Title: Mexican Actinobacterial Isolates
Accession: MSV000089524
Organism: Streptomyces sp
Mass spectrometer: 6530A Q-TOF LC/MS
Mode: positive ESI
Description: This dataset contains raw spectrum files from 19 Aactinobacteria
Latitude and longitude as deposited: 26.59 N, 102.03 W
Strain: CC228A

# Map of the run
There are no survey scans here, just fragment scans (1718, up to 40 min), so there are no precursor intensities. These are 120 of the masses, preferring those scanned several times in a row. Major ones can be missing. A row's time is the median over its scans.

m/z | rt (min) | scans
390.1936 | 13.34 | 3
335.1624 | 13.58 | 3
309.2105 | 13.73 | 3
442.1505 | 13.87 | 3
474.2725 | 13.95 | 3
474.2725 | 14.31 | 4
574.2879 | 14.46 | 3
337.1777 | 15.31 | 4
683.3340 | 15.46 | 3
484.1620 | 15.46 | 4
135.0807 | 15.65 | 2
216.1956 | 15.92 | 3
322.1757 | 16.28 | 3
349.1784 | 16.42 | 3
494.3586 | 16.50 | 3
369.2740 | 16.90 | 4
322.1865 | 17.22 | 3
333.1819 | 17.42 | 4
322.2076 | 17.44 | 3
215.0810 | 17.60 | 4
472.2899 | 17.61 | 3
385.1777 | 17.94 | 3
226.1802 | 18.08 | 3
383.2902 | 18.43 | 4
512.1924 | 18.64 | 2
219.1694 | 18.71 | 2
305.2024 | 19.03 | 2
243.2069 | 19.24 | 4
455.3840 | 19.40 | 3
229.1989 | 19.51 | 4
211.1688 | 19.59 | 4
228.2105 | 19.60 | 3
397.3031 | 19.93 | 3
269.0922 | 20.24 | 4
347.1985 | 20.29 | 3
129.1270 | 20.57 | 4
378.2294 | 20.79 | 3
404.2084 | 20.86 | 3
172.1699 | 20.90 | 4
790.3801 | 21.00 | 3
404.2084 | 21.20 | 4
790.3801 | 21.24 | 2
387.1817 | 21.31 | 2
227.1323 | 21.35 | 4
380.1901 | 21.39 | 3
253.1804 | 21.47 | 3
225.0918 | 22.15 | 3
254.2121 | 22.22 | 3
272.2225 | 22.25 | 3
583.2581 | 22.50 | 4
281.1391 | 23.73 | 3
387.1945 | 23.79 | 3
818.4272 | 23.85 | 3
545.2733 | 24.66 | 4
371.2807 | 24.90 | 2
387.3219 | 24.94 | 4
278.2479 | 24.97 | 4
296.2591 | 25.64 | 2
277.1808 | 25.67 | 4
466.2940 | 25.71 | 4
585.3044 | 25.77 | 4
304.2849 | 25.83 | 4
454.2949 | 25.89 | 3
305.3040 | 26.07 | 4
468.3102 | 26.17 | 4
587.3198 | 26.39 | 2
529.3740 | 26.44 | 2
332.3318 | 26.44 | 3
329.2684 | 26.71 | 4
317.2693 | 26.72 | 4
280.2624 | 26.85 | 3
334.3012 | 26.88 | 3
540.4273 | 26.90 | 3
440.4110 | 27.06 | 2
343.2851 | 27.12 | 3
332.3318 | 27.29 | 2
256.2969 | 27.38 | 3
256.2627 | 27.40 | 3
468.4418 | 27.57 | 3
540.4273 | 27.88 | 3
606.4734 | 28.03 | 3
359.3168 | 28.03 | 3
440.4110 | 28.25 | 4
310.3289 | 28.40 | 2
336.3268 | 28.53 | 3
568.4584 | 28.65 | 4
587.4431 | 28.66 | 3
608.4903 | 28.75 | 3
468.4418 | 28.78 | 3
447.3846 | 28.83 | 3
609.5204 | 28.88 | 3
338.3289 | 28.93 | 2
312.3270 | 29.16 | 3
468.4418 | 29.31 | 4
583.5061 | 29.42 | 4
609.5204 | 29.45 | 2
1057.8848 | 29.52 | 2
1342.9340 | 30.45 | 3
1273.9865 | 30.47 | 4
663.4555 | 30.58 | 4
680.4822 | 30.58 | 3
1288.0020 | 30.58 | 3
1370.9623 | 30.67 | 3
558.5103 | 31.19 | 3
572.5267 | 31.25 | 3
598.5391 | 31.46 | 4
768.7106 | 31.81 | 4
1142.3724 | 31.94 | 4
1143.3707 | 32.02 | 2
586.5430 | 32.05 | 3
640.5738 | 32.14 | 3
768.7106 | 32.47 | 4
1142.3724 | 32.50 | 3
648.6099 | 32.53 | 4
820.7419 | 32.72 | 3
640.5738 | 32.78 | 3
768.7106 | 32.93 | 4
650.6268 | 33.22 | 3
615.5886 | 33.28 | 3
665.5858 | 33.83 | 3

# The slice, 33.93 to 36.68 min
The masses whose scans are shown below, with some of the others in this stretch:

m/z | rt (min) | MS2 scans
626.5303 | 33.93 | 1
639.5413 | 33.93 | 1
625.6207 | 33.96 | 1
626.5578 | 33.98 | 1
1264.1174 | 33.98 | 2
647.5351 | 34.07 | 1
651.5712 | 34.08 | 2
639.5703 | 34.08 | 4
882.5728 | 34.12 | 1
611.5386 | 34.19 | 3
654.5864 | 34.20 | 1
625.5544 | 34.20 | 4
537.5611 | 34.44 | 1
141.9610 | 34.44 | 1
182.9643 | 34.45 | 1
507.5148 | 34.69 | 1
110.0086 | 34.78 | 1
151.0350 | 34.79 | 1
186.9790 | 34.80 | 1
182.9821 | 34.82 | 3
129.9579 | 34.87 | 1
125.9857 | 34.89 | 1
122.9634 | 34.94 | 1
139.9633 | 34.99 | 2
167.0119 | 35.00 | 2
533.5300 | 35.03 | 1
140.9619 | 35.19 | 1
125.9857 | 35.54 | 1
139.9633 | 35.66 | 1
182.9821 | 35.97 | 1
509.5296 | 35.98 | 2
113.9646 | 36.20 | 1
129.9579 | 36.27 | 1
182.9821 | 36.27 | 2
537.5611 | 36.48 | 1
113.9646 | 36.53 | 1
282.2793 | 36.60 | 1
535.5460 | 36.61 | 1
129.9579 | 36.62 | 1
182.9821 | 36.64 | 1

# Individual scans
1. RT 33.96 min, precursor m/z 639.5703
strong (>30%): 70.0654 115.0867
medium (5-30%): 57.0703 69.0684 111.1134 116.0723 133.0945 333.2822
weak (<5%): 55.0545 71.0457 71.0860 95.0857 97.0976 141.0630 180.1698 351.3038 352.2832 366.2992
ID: Likely formula C38H74N2O5 ([M+H]+, ion C38H75N2O5+). Estimated probability 0.95.
Peaks: 57.0703 C4H9+ | 69.0684 C5H9+ | 70.0654 C4H8N+ | 95.0857 C7H11+ | 115.0867 C5H11N2O+ | 116.0723 C5H10NO2+ | 333.2822 C22H37O2+ | 352.2832 C21H38NO3+ | 366.2992 C22H40NO3+
Possible structures for C38H74N2O5 [M+H]+ (probability): CCCCCCCCCCCCCCCCC(=O)OC(CCCCCCCCCCCCC)CC(=O)NC(CCCN)C(=O)O (in silico) 0.08 | CCCCCCCCCCCCCCCCC(=O)OC(CCCCCCCC)CCCCCCC(=O)NC(CCCN)C(=O)O 0.03 | CC(C)CCCCCCCCCCCCCC(=O)OC(CCCCCCCCCCC(C)C)CC(=O)NC(CCCN)C(=O)O (in silico) 0.03 | none of these 0.86

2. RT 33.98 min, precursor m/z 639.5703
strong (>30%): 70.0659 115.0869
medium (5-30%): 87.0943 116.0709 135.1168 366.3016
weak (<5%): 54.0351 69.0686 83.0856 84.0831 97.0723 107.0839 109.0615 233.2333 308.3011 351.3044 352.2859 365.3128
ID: Likely formula C38H74N2O5 ([M+H]+, ion C38H75N2O5+). Estimated probability 0.95.
Peaks: 69.0686 C5H9+ | 70.0659 C4H8N+ | 83.0856 C6H11+ | 115.0869 C5H11N2O+ | 116.0709 C5H10NO2+ | 135.1168 C10H15+ | 352.2859 C21H38NO3+ | 366.3016 C22H40NO3+
Possible structures for C38H74N2O5 [M+H]+ (probability): CCCCCCCCCCCCCCCCC(=O)OC(CCCCCCCCCCCCC)CC(=O)NC(CCCN)C(=O)O (in silico) 0.08 | CCCCCCCCCCCCCCCCC(=O)OC(CCCCCCCC)CCCCCCC(=O)NC(CCCN)C(=O)O 0.03 | CC(C)CCCCCCCCCCCCCC(=O)OC(CCCCCCCCCCC(C)C)CC(=O)NC(CCCN)C(=O)O (in silico) 0.03 | none of these 0.86

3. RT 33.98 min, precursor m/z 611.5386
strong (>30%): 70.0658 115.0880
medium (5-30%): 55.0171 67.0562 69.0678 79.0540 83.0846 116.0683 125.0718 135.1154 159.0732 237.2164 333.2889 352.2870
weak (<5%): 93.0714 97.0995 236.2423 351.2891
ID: Likely formula C36H70N2O5 ([M+H]+, ion C36H71N2O5+). Estimated probability 0.94.
Peaks: 55.0171 C3H3O+ | 67.0562 C5H7+ | 70.0658 C4H8N+ | 79.0540 C6H7+ | 83.0846 C6H11+ | 115.0880 C5H11N2O+ | 125.0718 C6H9N2O+ | 135.1154 C10H15+ | 333.2889 C21H37N2O+ | 352.2870 C21H38NO3+
Possible structures for C36H70N2O5 [M+H]+ (probability): CCCCCCCCCCCCCCCC(=O)OC(CCCCCCC)CCCCCCC(=O)NC(CCCN)C(=O)O 0.09 | CCCCCCCCCCCCCCCC(=O)OC(CCCCCCCCCCCC)CC(=O)NC(CCCN)C(=O)O (in silico) 0.06 | none of these 0.85

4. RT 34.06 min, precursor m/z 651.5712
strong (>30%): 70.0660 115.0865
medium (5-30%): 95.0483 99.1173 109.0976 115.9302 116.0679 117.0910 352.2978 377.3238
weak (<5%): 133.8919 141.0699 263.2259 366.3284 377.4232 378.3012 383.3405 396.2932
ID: [M+H]+ of C39H74N2O5; a weak lead is CCCCCCCCC=CCCCCCCCCCCCC(=O)OC(CCCCC)CCCCCC(=O)NC(CCCN)C(=O)O or something close to it. Estimated probability 0.52.
Peaks: 70.0660 C4H8N+ | 95.0483 C6H7O+ | 99.1173 C7H15+ | 115.0865 C5H11N2O+ | 141.0699 C11H9+ | 377.3238 C21H45O5+

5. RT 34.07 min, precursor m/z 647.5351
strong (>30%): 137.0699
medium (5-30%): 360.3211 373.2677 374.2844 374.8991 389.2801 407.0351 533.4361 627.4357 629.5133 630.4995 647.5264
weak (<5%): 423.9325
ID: [M+Na]+ of C37H72N2O5; a weak lead is 5-amino-2-(7-icosanoyloxydodecanoylamino)pentanoic acid, CCCCCCCCCCCCCCCCCCCC(=O)OC(CCCCC)CCCCCC(=O)NC(CCCN)C(=O)O or something close to it. Estimated probability 0.51. Class: Carboxylic acids and derivatives. Another ion of the same compound would help confirm this.
Peaks: 360.3211 C22H43NNaO+ | 389.2801 C21H38N2NaO3+ | 647.5264 C37H72N2NaO5+ (precursor)

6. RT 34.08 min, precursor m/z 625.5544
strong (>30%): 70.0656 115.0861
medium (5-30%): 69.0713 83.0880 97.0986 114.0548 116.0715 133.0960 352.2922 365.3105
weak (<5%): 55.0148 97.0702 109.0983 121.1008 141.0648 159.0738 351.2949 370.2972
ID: Likely formula C37H72N2O5 ([M+H]+, ion C37H73N2O5+). Estimated probability 0.95.
Peaks: 69.0713 C5H9+ | 70.0656 C4H8N+ | 114.0548 C5H8NO2+ | 115.0861 C5H11N2O+ | 116.0715 C5H10NO2+ | 121.1008 C9H13+ | 133.0960 C5H13N2O2+ | 370.2972 C21H40NO4+
Possible structures for C37H72N2O5 [M+H]+ (probability): Ornithine-containing lipid, CC(C)CCCCCCCCCCCC(=O)OC(CCCCCCCCCCCC(C)C)CC(=O)NC(CCCN)C(=O)O 0.13 | none of these 0.87

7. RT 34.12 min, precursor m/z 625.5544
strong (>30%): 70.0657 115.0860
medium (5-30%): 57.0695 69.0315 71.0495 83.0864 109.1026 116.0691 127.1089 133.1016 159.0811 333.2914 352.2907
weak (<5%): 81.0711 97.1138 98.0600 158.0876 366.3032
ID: Likely formula C37H72N2O5 ([M+H]+, ion C37H73N2O5+). Estimated probability 0.92.
Peaks: 57.0695 C4H9+ | 70.0657 C4H8N+ | 71.0495 C4H7O+ | 81.0711 C6H9+ | 83.0864 C6H11+ | 98.0600 C5H8NO+ | 109.1026 C8H13+ | 115.0860 C5H11N2O+ | 116.0691 C5H10NO2+ | 133.1016 C10H13+ | 159.0811 C11H11O+ | 333.2914 C21H37N2O+ | 366.3032 C22H40NO3+
Possible structures for C37H72N2O5 [M+H]+ (probability): CCCCCCCCCCCCCCCC(=O)OC(CCCCCCCCCCCCC)CC(=O)NC(CCCN)C(=O)O 0.16 | CCCCCCCCCCCCCCCC(=O)OC(CCCCCCCC)CCCCCCC(=O)NC(CCCN)C(=O)O 0.12 | none of these 0.72

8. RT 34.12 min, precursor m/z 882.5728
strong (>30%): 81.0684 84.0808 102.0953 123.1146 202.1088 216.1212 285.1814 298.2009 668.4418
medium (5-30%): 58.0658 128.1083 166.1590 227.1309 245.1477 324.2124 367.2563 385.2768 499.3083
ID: Fragments with one fitting formula: 84.0808 C5H10N+, 58.0658 C3H8N+. Commonly read as 84.0808 (lysine or pipecolate immonium), though other structures fit.

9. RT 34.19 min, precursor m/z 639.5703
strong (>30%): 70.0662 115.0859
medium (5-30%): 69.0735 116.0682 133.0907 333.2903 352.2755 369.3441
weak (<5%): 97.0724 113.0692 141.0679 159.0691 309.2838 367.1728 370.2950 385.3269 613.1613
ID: [M+H]+ of C38H74N2O5; a weak lead is 5-amino-2-(7-henicosanoyloxydodecanoylamino)pentanoic acid, CCCCCCCCCCCCCCCCCCCCC(=O)OC(CCCCC)CCCCCC(=O)NC(CCCN)C(=O)O or something close to it. Estimated probability 0.52.
Peaks: 70.0662 C4H8N+ | 115.0859 C5H11N2O+ | 333.2903 C21H37N2O+ | 369.3441 C22H45N2O2+

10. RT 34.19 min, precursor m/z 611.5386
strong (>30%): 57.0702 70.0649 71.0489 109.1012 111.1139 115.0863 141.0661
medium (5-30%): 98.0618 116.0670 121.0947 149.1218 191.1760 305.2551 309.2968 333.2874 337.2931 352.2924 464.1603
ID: Likely formula C36H70N2O5 ([M+H]+, ion C36H71N2O5+). Estimated probability 0.83.
Peaks: 57.0702 C4H9+ | 70.0649 C4H8N+ | 71.0489 C4H7O+ | 98.0618 C5H8NO+ | 109.1012 C8H13+ | 115.0863 C5H11N2O+ | 141.0661 C6H9N2O2+ | 191.1760 C9H23N2O2+
Possible structures for C36H70N2O5 [M+H]+ (probability): 5-amino-2-(9-dodecanoyloxynonadecanoylamino)pentanoic acid, CCCCCCCCCCCC(=O)OC(CCCCCCCCCC)CCCCCCCC(=O)NC(CCCN)C(=O)O 0.26 | 5-amino-2-(9-tridecanoyloxyoctadecanoylamino)pentanoic acid, CCCCCCCCCCCCC(=O)OC(CCCCCCCCC)CCCCCCCC(=O)NC(CCCN)C(=O)O 0.20 | 5-amino-2-(9-decanoyloxyhenicosanoylamino)pentanoic acid, CCCCCCCCCCCCC(CCCCCCCC(=O)NC(CCCN)C(=O)O)OC(=O)CCCCCCCCC 0.07 | CCCCCCCCCCCCCC(=O)OC(CCCCCCCC)CCCCCCCC(=O)NC(CCCN)C(=O)O 0.06 | 5-amino-2-(9-undecanoyloxyicosanoylamino)pentanoic acid, CCCCCCCCCCCC(CCCCCCCC(=O)NC(CCCN)C(=O)O)OC(=O)CCCCCCCCCC 0.06 | none of these 0.35

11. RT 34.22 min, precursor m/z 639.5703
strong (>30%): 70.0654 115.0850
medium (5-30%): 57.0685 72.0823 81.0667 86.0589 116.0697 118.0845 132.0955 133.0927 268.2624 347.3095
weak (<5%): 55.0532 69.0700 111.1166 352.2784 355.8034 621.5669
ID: [M+H]+ of C38H74N2O5; a weak lead is 5-amino-2-(7-henicosanoyloxydodecanoylamino)pentanoic acid, CCCCCCCCCCCCCCCCCCCCC(=O)OC(CCCCC)CCCCCC(=O)NC(CCCN)C(=O)O or something close to it. A better scan would help confirm this. Estimated probability 0.51.
Peaks: 57.0685 C4H9+ | 70.0654 C4H8N+ | 72.0823 C4H10N+ | 86.0589 C4H8NO+ | 111.1166 C8H15+ | 115.0850 C5H11N2O+ | 116.0697 C5H10NO2+ | 118.0845 C5H12NO2+ | 268.2624 C17H34NO+ | 347.3095 C22H39N2O+

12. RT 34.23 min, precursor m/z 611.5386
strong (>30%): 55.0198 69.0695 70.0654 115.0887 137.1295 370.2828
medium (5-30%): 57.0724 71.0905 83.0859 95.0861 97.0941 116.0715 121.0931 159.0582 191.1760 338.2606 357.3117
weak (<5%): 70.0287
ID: Best ion formula, uncertain: C36H71N2O5+. Estimated probability 0.53.
Peaks: 69.0695 C5H9+ | 70.0287 C3H4NO+ | 70.0654 C4H8N+ | 83.0859 C6H11+ | 95.0861 C7H11+ | 116.0715 C5H10NO2+ | 191.1760 C9H23N2O2+ | 357.3117 C20H41N2O3+
Possible structures for C36H70N2O5 [M+H]+ (probability): 5-amino-2-(9-decanoyloxyhenicosanoylamino)pentanoic acid, CCCCCCCCCCCCC(CCCCCCCC(=O)NC(CCCN)C(=O)O)OC(=O)CCCCCCCCC 0.35 | none of these 0.65

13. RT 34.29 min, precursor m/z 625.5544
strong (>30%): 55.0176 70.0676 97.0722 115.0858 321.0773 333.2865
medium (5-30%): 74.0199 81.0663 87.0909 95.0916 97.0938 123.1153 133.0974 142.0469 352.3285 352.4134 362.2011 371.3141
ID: The ion is C37H73N2O5+. A better scan would help confirm this.

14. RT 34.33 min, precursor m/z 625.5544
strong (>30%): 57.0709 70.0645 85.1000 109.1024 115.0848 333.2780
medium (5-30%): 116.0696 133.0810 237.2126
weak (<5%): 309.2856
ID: Best ion formula, uncertain: C37H73N2O5+. Estimated probability 0.82. Class: Carboxylic acids and derivatives.
Peaks: 57.0709 C4H9+ | 70.0645 C4H8N+ | 85.1000 C6H13+ | 109.1024 C8H13+ | 116.0696 C5H10NO2+

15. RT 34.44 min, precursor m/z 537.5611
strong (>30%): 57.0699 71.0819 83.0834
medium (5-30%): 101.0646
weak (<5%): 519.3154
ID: The ion is C36H73O2+. Some main peaks are unassigned, so the spectrum may be mixed.

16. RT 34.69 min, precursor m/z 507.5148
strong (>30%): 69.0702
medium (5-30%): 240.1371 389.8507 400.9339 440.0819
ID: Best ion formula, uncertain: C34H67O2+. Estimated probability 0.60.
Peaks: 69.0702 C5H9+
Possible structures for C34H66O2 [M+H]+ (probability): 1-O-hexadecyl (9Z)-octadecenoate, CCCCCCCCC=CCCCCCCCC(=O)OCCCCCCCCCCCCCCCC 0.32 | none of these 0.68

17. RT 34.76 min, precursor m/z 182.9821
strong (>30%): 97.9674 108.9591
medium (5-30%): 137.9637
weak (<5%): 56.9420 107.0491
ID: Likely inorganic or metal-containing ion. A better scan would help confirm this. Estimated probability 0.78.

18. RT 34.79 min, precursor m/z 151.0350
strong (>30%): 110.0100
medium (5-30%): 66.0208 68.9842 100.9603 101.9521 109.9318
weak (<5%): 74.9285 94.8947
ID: Tentative formulas, best first: C3H7N2O5+ 0.10.

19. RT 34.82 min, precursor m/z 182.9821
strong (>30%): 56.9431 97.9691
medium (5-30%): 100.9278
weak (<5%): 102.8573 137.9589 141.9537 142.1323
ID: Likely inorganic or metal-containing ion. Estimated probability 0.80.

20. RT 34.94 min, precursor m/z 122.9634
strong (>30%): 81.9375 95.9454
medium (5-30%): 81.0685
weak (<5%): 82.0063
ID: Likely inorganic or metal-containing ion. A better scan would help confirm this. Estimated probability 0.75.

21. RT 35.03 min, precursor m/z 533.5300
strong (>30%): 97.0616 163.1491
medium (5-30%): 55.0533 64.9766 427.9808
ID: Best ion formula, uncertain: C36H69O2+. Estimated probability 0.89.
Peaks: 55.0533 C4H7+ | 163.1491 C12H19+
Possible structures for C36H68O2 [M+H]+ (probability): 1-O-(9Z)-octadecenyl (9Z)-octadecenoate, CCCCCCCCC=CCCCCCCCCOC(=O)CCCCCCCC=CCCCCCCCC 0.38 | 16-methylheptadecyl (9Z,12Z)-octadeca-9,12-dienoate, CCCCCC=CCC=CCCCCCCCC(=O)OCCCCCCCCCCCCCCCC(C)C 0.06 | none of these 0.56

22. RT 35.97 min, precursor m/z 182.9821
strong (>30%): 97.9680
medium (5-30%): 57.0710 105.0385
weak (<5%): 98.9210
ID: Likely inorganic or metal-containing ion. A better scan would help confirm this. Estimated probability 0.74.

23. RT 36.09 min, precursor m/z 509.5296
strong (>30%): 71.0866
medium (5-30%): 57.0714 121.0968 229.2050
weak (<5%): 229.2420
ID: The ion is C34H69O2+. Estimated probability 0.93.
Peaks: 57.0714 C4H9+ | 71.0866 C5H11+
Possible structures for C34H68O2 [M+H]+ (probability): 1-O-hexadecyl octadecanoate, CCCCCCCCCCCCCCCCCC(=O)OCCCCCCCCCCCCCCCC 0.28 | Heptadecyl heptadecanoate, CCCCCCCCCCCCCCCCCOC(=O)CCCCCCCCCCCCCCCC 0.12 | 1-O-octadecanyl hexadecanoate, CCCCCCCCCCCCCCCCCCOC(=O)CCCCCCCCCCCCCCC 0.05 | heptyl heptacosanoate, CCCCCCCCCCCCCCCCCCCCCCCCCCC(=O)OCCCCCCC 0.05 | 14-methylpentadecyl octadecanoate, CCCCCCCCCCCCCCCCCC(=O)OCCCCCCCCCCCCCC(C)C 0.05 | none of these 0.45

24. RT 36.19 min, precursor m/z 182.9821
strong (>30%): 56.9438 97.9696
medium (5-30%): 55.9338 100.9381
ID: Likely inorganic or metal-containing ion. A better scan would help confirm this. Estimated probability 0.78.

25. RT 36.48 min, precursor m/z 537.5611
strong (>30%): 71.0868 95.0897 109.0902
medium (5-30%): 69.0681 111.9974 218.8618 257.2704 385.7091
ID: Best ion formula, uncertain: C36H73O2+. Some main peaks are unassigned, so the spectrum may be mixed.

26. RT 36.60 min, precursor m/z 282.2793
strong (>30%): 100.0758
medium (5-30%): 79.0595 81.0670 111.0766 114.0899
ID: Likely formula C18H35NO ([M+H]+, ion C18H36NO+). Estimated probability 0.80.
Peaks: 100.0758 C5H10NO+ | 114.0899 C6H12NO+

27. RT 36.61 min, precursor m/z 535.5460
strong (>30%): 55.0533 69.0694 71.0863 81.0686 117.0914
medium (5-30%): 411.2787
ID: Tentative formulas, best first: C36H71O2+ 0.87. Under C36H71O2+: fragments: 117.0914 C6H13O2+, 81.0686 C6H9+, 71.0863 C5H11+, 69.0694 C5H9+, 55.0533 C4H7+.

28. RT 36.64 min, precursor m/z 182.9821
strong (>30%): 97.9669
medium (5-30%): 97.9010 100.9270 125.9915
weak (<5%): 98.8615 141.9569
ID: Likely inorganic or metal-containing ion. A better scan would help confirm this. Estimated probability 0.75.

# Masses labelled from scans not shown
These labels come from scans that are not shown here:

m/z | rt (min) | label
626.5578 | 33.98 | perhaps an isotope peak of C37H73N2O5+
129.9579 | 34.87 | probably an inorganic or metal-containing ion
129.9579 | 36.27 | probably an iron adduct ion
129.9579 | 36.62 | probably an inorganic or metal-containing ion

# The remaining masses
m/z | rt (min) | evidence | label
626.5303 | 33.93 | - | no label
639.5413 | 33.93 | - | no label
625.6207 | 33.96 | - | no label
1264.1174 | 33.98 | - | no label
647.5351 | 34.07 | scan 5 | tentatively 5-amino-2-(7-icosanoyloxydodecanoylamino)pentanoic acid or an isomer, C37H72N2O5 [M+Na]+
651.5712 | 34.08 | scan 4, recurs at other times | tentatively CCCCCCCCC=CCCCCCCCCCCCC(=O)OC(CCCCC)CCCCCC(=O)NC(CCCN)C(=O)O or an isomer, C39H74N2O5 [M+H]+ (perhaps background, or a peak's tail)
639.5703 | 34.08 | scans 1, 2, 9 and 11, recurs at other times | tentatively 5-amino-2-(7-henicosanoyloxydodecanoylamino)pentanoic acid or an isomer, C38H74N2O5 [M+H]+ (perhaps background, or a peak's tail)
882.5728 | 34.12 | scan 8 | no label
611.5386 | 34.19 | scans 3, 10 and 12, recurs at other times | probably C36H70N2O5 [M+H]+ (perhaps background, or a peak's tail)
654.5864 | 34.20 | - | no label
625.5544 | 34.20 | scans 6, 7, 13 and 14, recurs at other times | probably C37H72N2O5 [M+H]+ (perhaps background, or a peak's tail)
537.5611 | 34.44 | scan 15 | probably C36H73O2+ (the spectrum may be mixed)
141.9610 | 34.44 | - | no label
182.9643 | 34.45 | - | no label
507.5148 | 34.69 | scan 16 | tentatively C34H67O2+
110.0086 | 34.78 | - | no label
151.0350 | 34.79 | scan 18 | no label
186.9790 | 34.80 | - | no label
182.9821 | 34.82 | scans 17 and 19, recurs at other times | probably an inorganic or metal-containing ion (perhaps background, or a peak's tail)
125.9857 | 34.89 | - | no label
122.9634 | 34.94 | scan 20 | probably an inorganic or metal-containing ion
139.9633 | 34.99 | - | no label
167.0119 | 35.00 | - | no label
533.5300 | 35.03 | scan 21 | tentatively C36H69O2+
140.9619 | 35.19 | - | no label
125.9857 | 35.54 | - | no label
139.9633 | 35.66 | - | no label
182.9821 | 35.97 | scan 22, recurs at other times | probably an inorganic or metal-containing ion (perhaps background, or a peak's tail)
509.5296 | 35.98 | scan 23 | C34H69O2+
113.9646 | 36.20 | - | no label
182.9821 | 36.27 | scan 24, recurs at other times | probably an inorganic or metal-containing ion (perhaps background, or a peak's tail)
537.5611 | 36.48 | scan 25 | tentatively C36H73O2+ (the spectrum may be mixed)
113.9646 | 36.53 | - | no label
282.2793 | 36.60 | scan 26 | probably C18H35NO [M+H]+
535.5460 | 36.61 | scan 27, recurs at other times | no label (perhaps background, or a peak's tail)
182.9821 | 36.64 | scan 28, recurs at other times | probably an inorganic or metal-containing ion (perhaps background, or a peak's tail)